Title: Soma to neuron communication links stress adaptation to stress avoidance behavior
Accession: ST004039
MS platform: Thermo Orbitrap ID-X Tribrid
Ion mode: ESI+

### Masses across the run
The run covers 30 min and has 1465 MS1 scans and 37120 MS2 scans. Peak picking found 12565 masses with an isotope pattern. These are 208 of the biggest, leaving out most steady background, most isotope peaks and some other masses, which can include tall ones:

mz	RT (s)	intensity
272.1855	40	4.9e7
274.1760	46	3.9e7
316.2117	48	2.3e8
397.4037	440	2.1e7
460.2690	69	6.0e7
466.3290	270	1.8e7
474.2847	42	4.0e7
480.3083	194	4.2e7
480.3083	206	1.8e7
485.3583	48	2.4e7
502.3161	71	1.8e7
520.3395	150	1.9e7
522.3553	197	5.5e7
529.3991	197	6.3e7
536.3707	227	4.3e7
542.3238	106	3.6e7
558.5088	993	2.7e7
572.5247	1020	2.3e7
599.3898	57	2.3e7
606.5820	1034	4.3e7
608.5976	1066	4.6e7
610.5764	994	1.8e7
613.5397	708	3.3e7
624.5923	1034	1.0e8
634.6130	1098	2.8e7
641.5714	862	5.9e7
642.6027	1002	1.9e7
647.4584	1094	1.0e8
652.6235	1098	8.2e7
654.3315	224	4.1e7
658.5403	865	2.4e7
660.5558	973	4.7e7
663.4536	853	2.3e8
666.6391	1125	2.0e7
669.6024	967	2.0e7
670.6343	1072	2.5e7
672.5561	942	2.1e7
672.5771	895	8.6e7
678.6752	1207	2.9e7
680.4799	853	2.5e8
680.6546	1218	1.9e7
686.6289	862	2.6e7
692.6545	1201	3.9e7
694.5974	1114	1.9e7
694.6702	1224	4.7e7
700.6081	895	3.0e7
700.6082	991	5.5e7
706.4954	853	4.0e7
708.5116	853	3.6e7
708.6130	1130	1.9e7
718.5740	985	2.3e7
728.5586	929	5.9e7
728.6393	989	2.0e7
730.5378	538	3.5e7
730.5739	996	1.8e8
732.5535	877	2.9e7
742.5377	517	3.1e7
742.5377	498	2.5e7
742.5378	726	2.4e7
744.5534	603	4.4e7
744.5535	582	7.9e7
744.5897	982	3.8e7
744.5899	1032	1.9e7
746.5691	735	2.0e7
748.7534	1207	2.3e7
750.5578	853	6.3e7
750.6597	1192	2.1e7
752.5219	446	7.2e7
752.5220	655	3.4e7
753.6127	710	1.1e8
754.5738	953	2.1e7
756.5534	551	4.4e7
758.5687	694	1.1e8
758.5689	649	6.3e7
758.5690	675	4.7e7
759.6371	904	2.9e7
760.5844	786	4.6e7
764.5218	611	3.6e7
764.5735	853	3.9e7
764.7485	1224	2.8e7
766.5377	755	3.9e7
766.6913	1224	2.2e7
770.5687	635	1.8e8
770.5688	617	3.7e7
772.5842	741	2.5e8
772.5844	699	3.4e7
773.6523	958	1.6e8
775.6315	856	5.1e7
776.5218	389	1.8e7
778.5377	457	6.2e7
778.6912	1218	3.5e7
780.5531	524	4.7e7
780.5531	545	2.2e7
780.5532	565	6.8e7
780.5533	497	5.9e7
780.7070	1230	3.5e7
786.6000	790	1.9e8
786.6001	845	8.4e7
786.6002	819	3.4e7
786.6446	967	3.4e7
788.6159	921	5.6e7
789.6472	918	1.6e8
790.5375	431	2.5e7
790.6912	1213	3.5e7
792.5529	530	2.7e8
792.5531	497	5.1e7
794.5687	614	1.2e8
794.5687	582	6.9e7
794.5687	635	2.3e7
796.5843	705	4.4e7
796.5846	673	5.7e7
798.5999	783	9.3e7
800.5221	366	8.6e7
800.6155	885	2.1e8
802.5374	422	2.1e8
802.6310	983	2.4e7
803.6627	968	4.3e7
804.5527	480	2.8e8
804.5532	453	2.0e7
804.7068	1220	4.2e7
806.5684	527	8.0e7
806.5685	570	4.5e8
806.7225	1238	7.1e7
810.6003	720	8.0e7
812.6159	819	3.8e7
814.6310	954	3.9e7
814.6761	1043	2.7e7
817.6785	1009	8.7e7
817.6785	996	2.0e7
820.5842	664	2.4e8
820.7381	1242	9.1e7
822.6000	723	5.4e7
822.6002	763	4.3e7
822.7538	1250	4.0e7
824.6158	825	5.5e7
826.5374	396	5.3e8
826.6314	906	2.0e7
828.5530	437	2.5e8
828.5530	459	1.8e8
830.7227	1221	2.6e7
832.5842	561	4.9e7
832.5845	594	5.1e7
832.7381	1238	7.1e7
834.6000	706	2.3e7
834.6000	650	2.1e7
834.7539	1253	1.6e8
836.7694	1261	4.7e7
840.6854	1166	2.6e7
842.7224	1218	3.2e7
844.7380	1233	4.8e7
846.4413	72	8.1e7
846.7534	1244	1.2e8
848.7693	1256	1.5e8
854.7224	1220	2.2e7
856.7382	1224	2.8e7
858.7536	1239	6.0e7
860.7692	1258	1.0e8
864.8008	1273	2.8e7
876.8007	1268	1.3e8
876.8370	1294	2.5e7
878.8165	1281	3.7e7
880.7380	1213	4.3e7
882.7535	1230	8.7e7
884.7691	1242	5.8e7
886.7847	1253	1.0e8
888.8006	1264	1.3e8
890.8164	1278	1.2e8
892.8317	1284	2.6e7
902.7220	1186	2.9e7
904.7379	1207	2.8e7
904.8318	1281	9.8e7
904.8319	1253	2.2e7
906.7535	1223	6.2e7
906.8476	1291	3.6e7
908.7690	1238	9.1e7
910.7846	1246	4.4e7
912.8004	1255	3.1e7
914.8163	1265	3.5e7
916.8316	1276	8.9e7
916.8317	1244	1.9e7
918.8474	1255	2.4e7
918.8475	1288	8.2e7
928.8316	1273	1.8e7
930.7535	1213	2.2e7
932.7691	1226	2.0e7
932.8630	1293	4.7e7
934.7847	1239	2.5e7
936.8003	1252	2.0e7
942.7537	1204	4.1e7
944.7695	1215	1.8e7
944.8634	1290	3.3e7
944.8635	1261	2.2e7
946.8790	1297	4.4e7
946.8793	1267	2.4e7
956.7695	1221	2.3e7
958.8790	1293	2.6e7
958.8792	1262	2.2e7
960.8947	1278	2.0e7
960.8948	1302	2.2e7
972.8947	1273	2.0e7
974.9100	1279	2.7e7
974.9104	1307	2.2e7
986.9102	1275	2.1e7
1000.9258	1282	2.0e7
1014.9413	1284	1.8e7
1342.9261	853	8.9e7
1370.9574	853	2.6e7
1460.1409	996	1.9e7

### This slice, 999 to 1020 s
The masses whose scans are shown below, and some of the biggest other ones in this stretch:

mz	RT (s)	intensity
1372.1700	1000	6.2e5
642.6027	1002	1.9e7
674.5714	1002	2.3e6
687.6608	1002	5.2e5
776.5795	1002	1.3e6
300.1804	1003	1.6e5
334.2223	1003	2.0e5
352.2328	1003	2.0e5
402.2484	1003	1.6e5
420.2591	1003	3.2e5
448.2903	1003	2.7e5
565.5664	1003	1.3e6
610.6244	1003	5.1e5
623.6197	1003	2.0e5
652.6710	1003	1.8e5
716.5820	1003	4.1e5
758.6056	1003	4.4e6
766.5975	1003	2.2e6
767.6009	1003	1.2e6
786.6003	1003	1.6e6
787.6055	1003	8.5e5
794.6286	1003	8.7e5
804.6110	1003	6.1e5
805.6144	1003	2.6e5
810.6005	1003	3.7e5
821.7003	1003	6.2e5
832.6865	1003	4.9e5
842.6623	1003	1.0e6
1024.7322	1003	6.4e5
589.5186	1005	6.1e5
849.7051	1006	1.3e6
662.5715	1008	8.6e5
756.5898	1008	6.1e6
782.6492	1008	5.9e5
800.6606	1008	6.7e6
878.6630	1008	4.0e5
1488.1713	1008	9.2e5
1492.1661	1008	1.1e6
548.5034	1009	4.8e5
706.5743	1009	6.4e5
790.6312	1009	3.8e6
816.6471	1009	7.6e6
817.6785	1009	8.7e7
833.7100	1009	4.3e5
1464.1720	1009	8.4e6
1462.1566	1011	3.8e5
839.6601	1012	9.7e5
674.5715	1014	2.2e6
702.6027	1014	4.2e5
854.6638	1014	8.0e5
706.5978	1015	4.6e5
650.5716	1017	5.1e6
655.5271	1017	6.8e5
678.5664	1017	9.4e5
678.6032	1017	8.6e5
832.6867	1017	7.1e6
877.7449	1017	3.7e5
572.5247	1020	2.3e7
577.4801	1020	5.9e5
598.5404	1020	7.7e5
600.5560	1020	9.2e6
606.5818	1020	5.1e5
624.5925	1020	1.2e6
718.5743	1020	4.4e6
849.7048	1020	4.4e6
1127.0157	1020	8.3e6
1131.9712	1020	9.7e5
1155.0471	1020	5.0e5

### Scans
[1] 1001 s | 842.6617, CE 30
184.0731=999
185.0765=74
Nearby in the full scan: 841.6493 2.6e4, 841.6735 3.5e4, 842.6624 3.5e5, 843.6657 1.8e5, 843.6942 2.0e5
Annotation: Ion C48H93NO8P+, likely [M+H]+ of C48H92NO8P; structure open.
Annotated peaks:
- 184.0731 C5H15NO4P+

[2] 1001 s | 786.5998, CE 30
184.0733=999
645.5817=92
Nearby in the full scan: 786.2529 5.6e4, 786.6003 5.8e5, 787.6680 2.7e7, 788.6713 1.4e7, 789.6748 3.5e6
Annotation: The ion is C44H85NO8P+. Class: Glycerophospholipids.
Annotated peaks:
- 645.5817 C42H77O4+
- 184.0733 C5H15NO4P+

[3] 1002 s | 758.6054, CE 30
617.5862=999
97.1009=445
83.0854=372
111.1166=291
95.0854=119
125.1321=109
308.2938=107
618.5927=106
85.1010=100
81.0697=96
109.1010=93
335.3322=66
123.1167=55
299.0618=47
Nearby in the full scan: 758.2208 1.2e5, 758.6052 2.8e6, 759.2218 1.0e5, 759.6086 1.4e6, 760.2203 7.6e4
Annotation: Lipid PE O-38:2 (C43H84NO7P, [M+H]+); chains and positions are not fixed.
Annotated peaks:
- 618.5927 C37H81NO3P+
- 617.5862 C41H77O3+
- 308.2938 C20H38NO+
- 125.1321 C9H17+
- 123.1167 C9H15+
- 111.1166 C8H15+
- 109.1010 C8H13+
- 97.1009 C7H13+
- 95.0854 C7H11+
- 85.1010 C6H13+
- 83.0854 C6H11+
- 81.0697 C6H9+

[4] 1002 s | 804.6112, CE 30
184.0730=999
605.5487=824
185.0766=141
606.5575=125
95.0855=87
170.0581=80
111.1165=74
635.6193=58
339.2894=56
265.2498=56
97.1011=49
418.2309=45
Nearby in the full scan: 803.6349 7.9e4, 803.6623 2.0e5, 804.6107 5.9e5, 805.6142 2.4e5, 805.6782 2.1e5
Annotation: Tentative composition C44H87NO9P+.
Annotated peaks:
- 606.5575 C35H77NO4P+
- 605.5487 C39H73O4+
- 339.2894 C21H39O3+
- 184.0730 C5H15NO4P+
- 170.0581 C4H13NO4P+
- 111.1165 C8H15+
- 97.1011 C7H13+
- 95.0855 C7H11+

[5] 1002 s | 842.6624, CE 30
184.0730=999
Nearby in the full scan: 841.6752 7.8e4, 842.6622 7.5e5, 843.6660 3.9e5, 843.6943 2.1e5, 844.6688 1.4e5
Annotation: Ion C48H93NO8P+, likely [M+H]+ of C48H92NO8P; structure open.
Annotated peaks:
- 184.0730 C5H15NO4P+

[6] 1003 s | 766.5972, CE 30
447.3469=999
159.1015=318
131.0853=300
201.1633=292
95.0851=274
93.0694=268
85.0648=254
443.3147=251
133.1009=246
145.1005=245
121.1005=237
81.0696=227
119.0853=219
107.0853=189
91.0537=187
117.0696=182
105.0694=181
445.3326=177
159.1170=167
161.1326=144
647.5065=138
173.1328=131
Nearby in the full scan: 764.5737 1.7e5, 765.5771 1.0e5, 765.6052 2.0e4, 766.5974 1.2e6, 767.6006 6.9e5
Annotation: Tentative composition C48H80NO6+.
Annotated peaks:
- 647.5065 C46H65NO+•
- 447.3469 C28H47O4+
- 445.3326 C31H43NO+•
- 443.3147 C28H43O4+
- 201.1633 C15H21+
- 173.1328 C13H17+
- 161.1326 C12H17+
- 159.1170 C12H15+
- 159.1015 C8H15O3+
- 145.1005 C11H13+
- 133.1009 C10H13+
- 131.0853 C10H11+
- 121.1005 C9H13+
- 119.0853 C9H11+
- 117.0696 C9H9+
- 107.0853 C8H11+
- 105.0694 C8H9+
- 95.0851 C7H11+
- 93.0694 C7H9+
- 91.0537 C7H7+
- 85.0648 C5H9O+
- 81.0696 C6H9+

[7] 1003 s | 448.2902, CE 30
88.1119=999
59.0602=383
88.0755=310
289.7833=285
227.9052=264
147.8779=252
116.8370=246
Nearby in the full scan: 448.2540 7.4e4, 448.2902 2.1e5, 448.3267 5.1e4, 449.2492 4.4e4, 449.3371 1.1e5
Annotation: Fragments with one fitting formula: 88.1119 C5H14N+, 88.0755 C4H10NO+, 59.0602 C2H7N2+.

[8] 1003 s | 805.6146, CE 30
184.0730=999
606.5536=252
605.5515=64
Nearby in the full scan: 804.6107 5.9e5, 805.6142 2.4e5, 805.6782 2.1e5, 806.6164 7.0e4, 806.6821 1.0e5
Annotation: The ion is C44H87NO9P+. What was isolated is the M+1 isotope of that ion.

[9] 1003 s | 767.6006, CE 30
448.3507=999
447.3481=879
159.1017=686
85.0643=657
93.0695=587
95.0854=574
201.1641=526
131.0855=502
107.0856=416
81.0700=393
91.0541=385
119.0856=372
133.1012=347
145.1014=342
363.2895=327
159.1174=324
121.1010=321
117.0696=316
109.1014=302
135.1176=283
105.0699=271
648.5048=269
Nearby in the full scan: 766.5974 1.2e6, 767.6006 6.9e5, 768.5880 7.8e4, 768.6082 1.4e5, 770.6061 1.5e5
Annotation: The ion is C48H80NO6+. What was isolated is the M+1 isotope of that ion.

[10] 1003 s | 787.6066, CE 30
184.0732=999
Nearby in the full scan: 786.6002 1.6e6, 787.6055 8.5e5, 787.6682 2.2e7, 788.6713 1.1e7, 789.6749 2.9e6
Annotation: Tentative composition C44H85NO8P+. What was isolated is the M+1 isotope of that ion. The spectrum may be mixed.

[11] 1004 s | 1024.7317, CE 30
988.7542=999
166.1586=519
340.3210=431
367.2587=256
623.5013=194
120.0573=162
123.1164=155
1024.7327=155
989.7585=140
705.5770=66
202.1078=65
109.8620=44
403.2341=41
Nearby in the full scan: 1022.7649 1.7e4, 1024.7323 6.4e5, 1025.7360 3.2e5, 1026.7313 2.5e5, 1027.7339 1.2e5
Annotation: Neutral losses: HCl to 988.7542. Fragments with one fitting formula: 166.1586 C11H20N+, 123.1164 C9H15+.

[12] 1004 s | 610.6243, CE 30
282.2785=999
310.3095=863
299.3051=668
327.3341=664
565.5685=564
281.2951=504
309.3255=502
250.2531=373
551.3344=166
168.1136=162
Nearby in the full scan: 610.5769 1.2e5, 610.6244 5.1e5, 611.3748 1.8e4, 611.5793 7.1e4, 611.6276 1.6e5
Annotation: Ranked ion formulas (unconfirmed): C38H80N3O2+ 0.60. If right, neutral C38H79N3O2, [M+H]+. Assuming C38H80N3O2+: fragments: 310.3095 C20H40NO+, 309.3255 C20H41N2+, 299.3051 C18H39N2O+, 282.2785 C18H36NO+, 281.2951 C18H37N2+, 250.2531 C17H32N+.

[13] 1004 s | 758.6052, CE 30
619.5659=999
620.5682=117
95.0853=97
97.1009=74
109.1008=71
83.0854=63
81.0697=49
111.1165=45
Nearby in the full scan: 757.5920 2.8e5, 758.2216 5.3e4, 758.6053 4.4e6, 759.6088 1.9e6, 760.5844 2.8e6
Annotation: Tentative composition C43H85NO7P+.
Annotated peaks:
- 619.5659 C40H75O4+
- 111.1165 C8H15+
- 109.1008 C8H13+
- 97.1009 C7H13+
- 95.0853 C7H11+
- 83.0854 C6H11+
- 81.0697 C6H9+

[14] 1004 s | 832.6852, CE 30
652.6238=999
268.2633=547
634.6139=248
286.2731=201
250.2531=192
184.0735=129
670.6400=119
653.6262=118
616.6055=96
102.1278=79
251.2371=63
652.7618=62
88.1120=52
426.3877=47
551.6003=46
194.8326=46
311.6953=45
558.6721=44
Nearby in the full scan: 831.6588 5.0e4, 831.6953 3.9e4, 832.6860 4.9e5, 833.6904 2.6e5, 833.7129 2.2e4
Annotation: Ion C47H94NO10+, likely [M+H]+ of C47H93NO10; structure open.
Annotated peaks:
- 652.6238 C41H82NO4+
- 286.2731 C17H36NO2+
- 268.2633 C17H34NO+
- 251.2371 C17H31O+
- 250.2531 C17H32N+
- 102.1278 C6H16N+
- 88.1120 C5H14N+

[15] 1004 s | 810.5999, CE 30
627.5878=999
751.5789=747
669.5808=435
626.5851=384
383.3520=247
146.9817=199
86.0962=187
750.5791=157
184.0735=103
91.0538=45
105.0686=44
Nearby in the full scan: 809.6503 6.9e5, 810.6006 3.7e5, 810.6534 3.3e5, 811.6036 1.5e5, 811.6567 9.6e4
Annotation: The ion is C46H85NO8P+.

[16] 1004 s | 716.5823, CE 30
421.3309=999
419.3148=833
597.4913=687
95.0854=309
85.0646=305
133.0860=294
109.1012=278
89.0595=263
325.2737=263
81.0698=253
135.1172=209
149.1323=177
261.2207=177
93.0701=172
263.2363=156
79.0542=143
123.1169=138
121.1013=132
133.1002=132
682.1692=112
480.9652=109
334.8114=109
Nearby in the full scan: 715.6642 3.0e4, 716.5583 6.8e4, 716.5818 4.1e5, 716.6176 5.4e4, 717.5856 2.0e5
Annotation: Tentative composition C44H78NO6+.
Annotated peaks:
- 421.3309 C26H45O4+
- 419.3148 C26H43O4+
- 325.2737 C20H37O3+
- 263.2363 C18H31O+
- 261.2207 C18H29O+
- 149.1323 C11H17+
- 135.1172 C10H15+
- 133.1002 C10H13+
- 123.1169 C9H15+
- 121.1013 C9H13+
- 109.1012 C8H13+
- 95.0854 C7H11+
- 93.0701 C7H9+
- 85.0646 C5H9O+
- 81.0698 C6H9+
- 79.0542 C6H7+

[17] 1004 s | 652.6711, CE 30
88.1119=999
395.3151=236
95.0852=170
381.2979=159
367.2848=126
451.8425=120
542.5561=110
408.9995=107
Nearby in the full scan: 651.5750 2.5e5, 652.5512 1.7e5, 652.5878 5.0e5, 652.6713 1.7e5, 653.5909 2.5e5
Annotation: Fragments with one fitting formula: 95.0852 C7H11+, 88.1119 C5H14N+. Ranked ion formulas (unconfirmed): C41H86N3O2+ 0.08. The spectrum may be mixed.

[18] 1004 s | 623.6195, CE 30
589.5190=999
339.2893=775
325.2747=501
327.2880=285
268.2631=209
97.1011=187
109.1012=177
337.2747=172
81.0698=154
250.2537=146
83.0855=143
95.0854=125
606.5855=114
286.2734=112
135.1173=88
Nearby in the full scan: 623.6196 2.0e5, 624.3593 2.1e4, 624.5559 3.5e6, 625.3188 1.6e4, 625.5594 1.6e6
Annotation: Fragments with one fitting formula: 109.1012 C8H13+, 97.1011 C7H13+, 95.0854 C7H11+, 83.0855 C6H11+, 81.0698 C6H9+.

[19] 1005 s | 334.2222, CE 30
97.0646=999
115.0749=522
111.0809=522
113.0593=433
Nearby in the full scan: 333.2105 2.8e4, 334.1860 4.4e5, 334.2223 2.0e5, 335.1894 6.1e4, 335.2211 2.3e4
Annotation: The ion is C16H32NO6+.
Annotated peaks:
- 115.0749 C6H11O2+
- 113.0593 C6H9O2+
- 111.0809 C7H11O+
- 97.0646 C6H9O+

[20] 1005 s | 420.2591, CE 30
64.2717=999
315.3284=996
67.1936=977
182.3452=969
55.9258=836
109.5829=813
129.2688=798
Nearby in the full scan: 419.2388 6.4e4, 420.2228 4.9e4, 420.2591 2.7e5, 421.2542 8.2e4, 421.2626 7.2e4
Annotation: Tentative composition C20H38NO8+. A better scan would help confirm this. Some main peaks are unassigned, so the spectrum may be mixed.

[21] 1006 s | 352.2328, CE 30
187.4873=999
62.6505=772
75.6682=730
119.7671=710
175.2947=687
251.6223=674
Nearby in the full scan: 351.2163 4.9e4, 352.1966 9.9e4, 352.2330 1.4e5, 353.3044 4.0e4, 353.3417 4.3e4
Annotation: The ion is C16H34NO7+. This ion alone may not settle the call. Some main peaks are unassigned, so the spectrum may be mixed.

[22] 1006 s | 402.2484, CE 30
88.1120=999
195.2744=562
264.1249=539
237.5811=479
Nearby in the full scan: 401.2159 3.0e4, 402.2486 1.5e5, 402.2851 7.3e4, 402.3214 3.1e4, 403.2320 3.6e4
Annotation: Tentative composition C20H36NO7+. This ion alone may not settle the call. Some main peaks are unassigned, so the spectrum may be mixed.

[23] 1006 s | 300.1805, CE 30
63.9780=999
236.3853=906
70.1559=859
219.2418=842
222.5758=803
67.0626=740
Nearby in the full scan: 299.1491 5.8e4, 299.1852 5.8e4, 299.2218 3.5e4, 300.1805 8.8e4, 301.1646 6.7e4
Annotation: Tentative composition C15H26NO5+. This ion alone may not settle the call. Some main peaks are unassigned, so the spectrum may be mixed.

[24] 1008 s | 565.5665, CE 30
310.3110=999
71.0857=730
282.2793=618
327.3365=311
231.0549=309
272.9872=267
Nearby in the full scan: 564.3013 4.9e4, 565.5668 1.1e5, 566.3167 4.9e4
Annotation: Tentative composition C36H73N2O2+.
Ranked candidates for C36H72N2O2 [M+H]+:
- N-[2-(hexadecanoylamino)ethyl]octadecanamide, CCCCCCCCCCCCCCCCCC(=O)NCCNC(=O)CCCCCCCCCCCCCCC 0.20
- N-[4-(hexadecanoylamino)butyl]hexadecanamide, CCCCCCCCCCCCCCCC(=O)NCCCCNC(=O)CCCCCCCCCCCCCCC 0.15
- not listed 0.65
Annotated peaks:
- 327.3365 C20H43N2O+
- 282.2793 C18H36NO+
- 71.0857 C5H11+

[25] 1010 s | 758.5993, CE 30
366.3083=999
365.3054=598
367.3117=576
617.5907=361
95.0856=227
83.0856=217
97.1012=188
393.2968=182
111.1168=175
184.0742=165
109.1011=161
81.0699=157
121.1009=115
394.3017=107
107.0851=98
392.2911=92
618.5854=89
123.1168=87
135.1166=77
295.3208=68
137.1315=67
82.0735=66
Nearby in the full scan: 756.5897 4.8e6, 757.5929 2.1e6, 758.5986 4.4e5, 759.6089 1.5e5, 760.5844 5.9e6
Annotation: Fragments with one fitting formula: 135.1166 C10H15+, 123.1168 C9H15+, 121.1009 C9H13+, 111.1168 C8H15+, 109.1011 C8H13+, 107.0851 C8H11+, 97.1012 C7H13+, 95.0856 C7H11+, 83.0856 C6H11+, 81.0699 C6H9+.

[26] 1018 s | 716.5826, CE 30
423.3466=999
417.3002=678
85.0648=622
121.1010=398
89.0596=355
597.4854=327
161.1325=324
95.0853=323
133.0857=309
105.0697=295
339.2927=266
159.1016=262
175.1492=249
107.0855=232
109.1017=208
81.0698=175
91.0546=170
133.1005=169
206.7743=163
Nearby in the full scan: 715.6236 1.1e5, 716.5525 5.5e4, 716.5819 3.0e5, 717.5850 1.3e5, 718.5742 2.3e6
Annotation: Tentative composition C44H78NO6+.
Annotated peaks:
- 597.4854 C39H65O4+
- 423.3466 C26H47O4+
- 417.3002 C26H41O4+
- 161.1325 C12H17+
- 159.1016 C8H15O3+
- 133.1005 C10H13+
- 121.1010 C9H13+
- 109.1017 C8H13+
- 107.0855 C8H11+
- 105.0697 C8H9+
- 95.0853 C7H11+
- 91.0546 C7H7+
- 85.0648 C5H9O+
- 81.0698 C6H9+

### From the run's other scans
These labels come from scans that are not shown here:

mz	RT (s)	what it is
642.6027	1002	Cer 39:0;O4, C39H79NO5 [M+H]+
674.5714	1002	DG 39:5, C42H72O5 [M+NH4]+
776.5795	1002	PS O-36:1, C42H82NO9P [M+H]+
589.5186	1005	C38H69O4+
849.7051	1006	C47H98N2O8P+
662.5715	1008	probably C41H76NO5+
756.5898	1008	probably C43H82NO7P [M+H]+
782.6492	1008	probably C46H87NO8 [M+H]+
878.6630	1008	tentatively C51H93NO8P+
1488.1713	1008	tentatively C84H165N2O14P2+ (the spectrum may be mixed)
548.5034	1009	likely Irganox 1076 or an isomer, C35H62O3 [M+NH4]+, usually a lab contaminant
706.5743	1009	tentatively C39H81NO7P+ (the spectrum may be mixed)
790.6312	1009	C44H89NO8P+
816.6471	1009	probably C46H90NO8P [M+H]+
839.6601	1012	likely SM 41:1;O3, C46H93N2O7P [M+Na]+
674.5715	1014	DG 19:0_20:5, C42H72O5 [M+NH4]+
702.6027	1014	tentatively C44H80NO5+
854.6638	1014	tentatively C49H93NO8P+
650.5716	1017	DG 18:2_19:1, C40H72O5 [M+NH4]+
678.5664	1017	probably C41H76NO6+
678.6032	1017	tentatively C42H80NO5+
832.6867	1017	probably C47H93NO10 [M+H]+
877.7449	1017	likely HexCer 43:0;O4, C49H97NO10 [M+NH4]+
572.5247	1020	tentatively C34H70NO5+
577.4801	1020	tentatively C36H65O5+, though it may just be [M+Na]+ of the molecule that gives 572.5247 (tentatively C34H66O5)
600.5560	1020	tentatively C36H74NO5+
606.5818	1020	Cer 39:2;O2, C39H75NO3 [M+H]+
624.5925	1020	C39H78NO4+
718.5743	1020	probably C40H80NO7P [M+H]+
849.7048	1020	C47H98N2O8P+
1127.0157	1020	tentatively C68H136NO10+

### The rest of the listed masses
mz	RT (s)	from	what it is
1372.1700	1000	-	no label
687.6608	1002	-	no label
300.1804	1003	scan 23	tentatively C15H26NO5+ (the spectrum may be mixed)
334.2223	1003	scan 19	C16H32NO6+
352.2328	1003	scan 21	probably C16H34NO7+ (the spectrum may be mixed)
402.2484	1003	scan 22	tentatively C20H36NO7+ (the spectrum may be mixed)
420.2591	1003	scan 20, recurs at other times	tentatively C20H38NO8+ (the spectrum may be mixed) (perhaps background, or a peak's tail)
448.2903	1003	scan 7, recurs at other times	no label (perhaps background, or a peak's tail)
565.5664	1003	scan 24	tentatively C36H73N2O2+
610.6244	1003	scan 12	no label
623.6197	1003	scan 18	no label
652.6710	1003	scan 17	no label
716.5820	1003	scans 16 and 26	tentatively C44H78NO6+
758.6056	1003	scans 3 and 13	PE O-38:2, C43H84NO7P [M+H]+
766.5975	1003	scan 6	tentatively C48H80NO6+
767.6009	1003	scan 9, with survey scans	probably an isotope peak of 766.5975
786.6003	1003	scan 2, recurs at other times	C44H85NO8P+ (perhaps background, or a peak's tail)
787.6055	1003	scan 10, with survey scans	probably an isotope peak of 786.6003
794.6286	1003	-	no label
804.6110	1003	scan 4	tentatively C44H87NO9P+
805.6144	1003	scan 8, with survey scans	probably an isotope peak of 804.6110
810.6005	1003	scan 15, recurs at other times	probably C46H85NO8P+ (perhaps background, or a peak's tail)
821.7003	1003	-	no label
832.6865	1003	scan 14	probably C47H93NO10 [M+H]+
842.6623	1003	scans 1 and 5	probably C48H92NO8P [M+H]+
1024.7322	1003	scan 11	no label
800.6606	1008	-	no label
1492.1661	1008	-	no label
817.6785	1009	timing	probably [M+H]+ of the molecule that gives 839.6601 (likely SM 41:1;O3)
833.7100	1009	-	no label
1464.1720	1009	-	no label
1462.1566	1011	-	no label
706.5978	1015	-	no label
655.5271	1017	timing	probably [M+Na]+ of the molecule that gives 650.5716 (DG 18:2_19:1)
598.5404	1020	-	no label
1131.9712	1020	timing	probably [2M+Na]+ of the molecule that gives 572.5247 (tentatively C34H66O5)
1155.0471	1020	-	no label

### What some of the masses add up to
- At 1012 s, 2 masses probably come from one molecule, likely SM 41:1;O3 (C46H93N2O7P): 839.6601 [M+Na]+ and 817.6785 [M+H]+.
- At 1017 s, 2 masses probably come from one molecule, DG 18:2_19:1 (C40H72O5): 650.5716 [M+NH4]+ and 655.5271 [M+Na]+.
- At 1020 s, 2 masses probably come from one molecule, C34H66O5: 572.5247 [M+NH4]+ and 1131.9712 [2M+Na]+.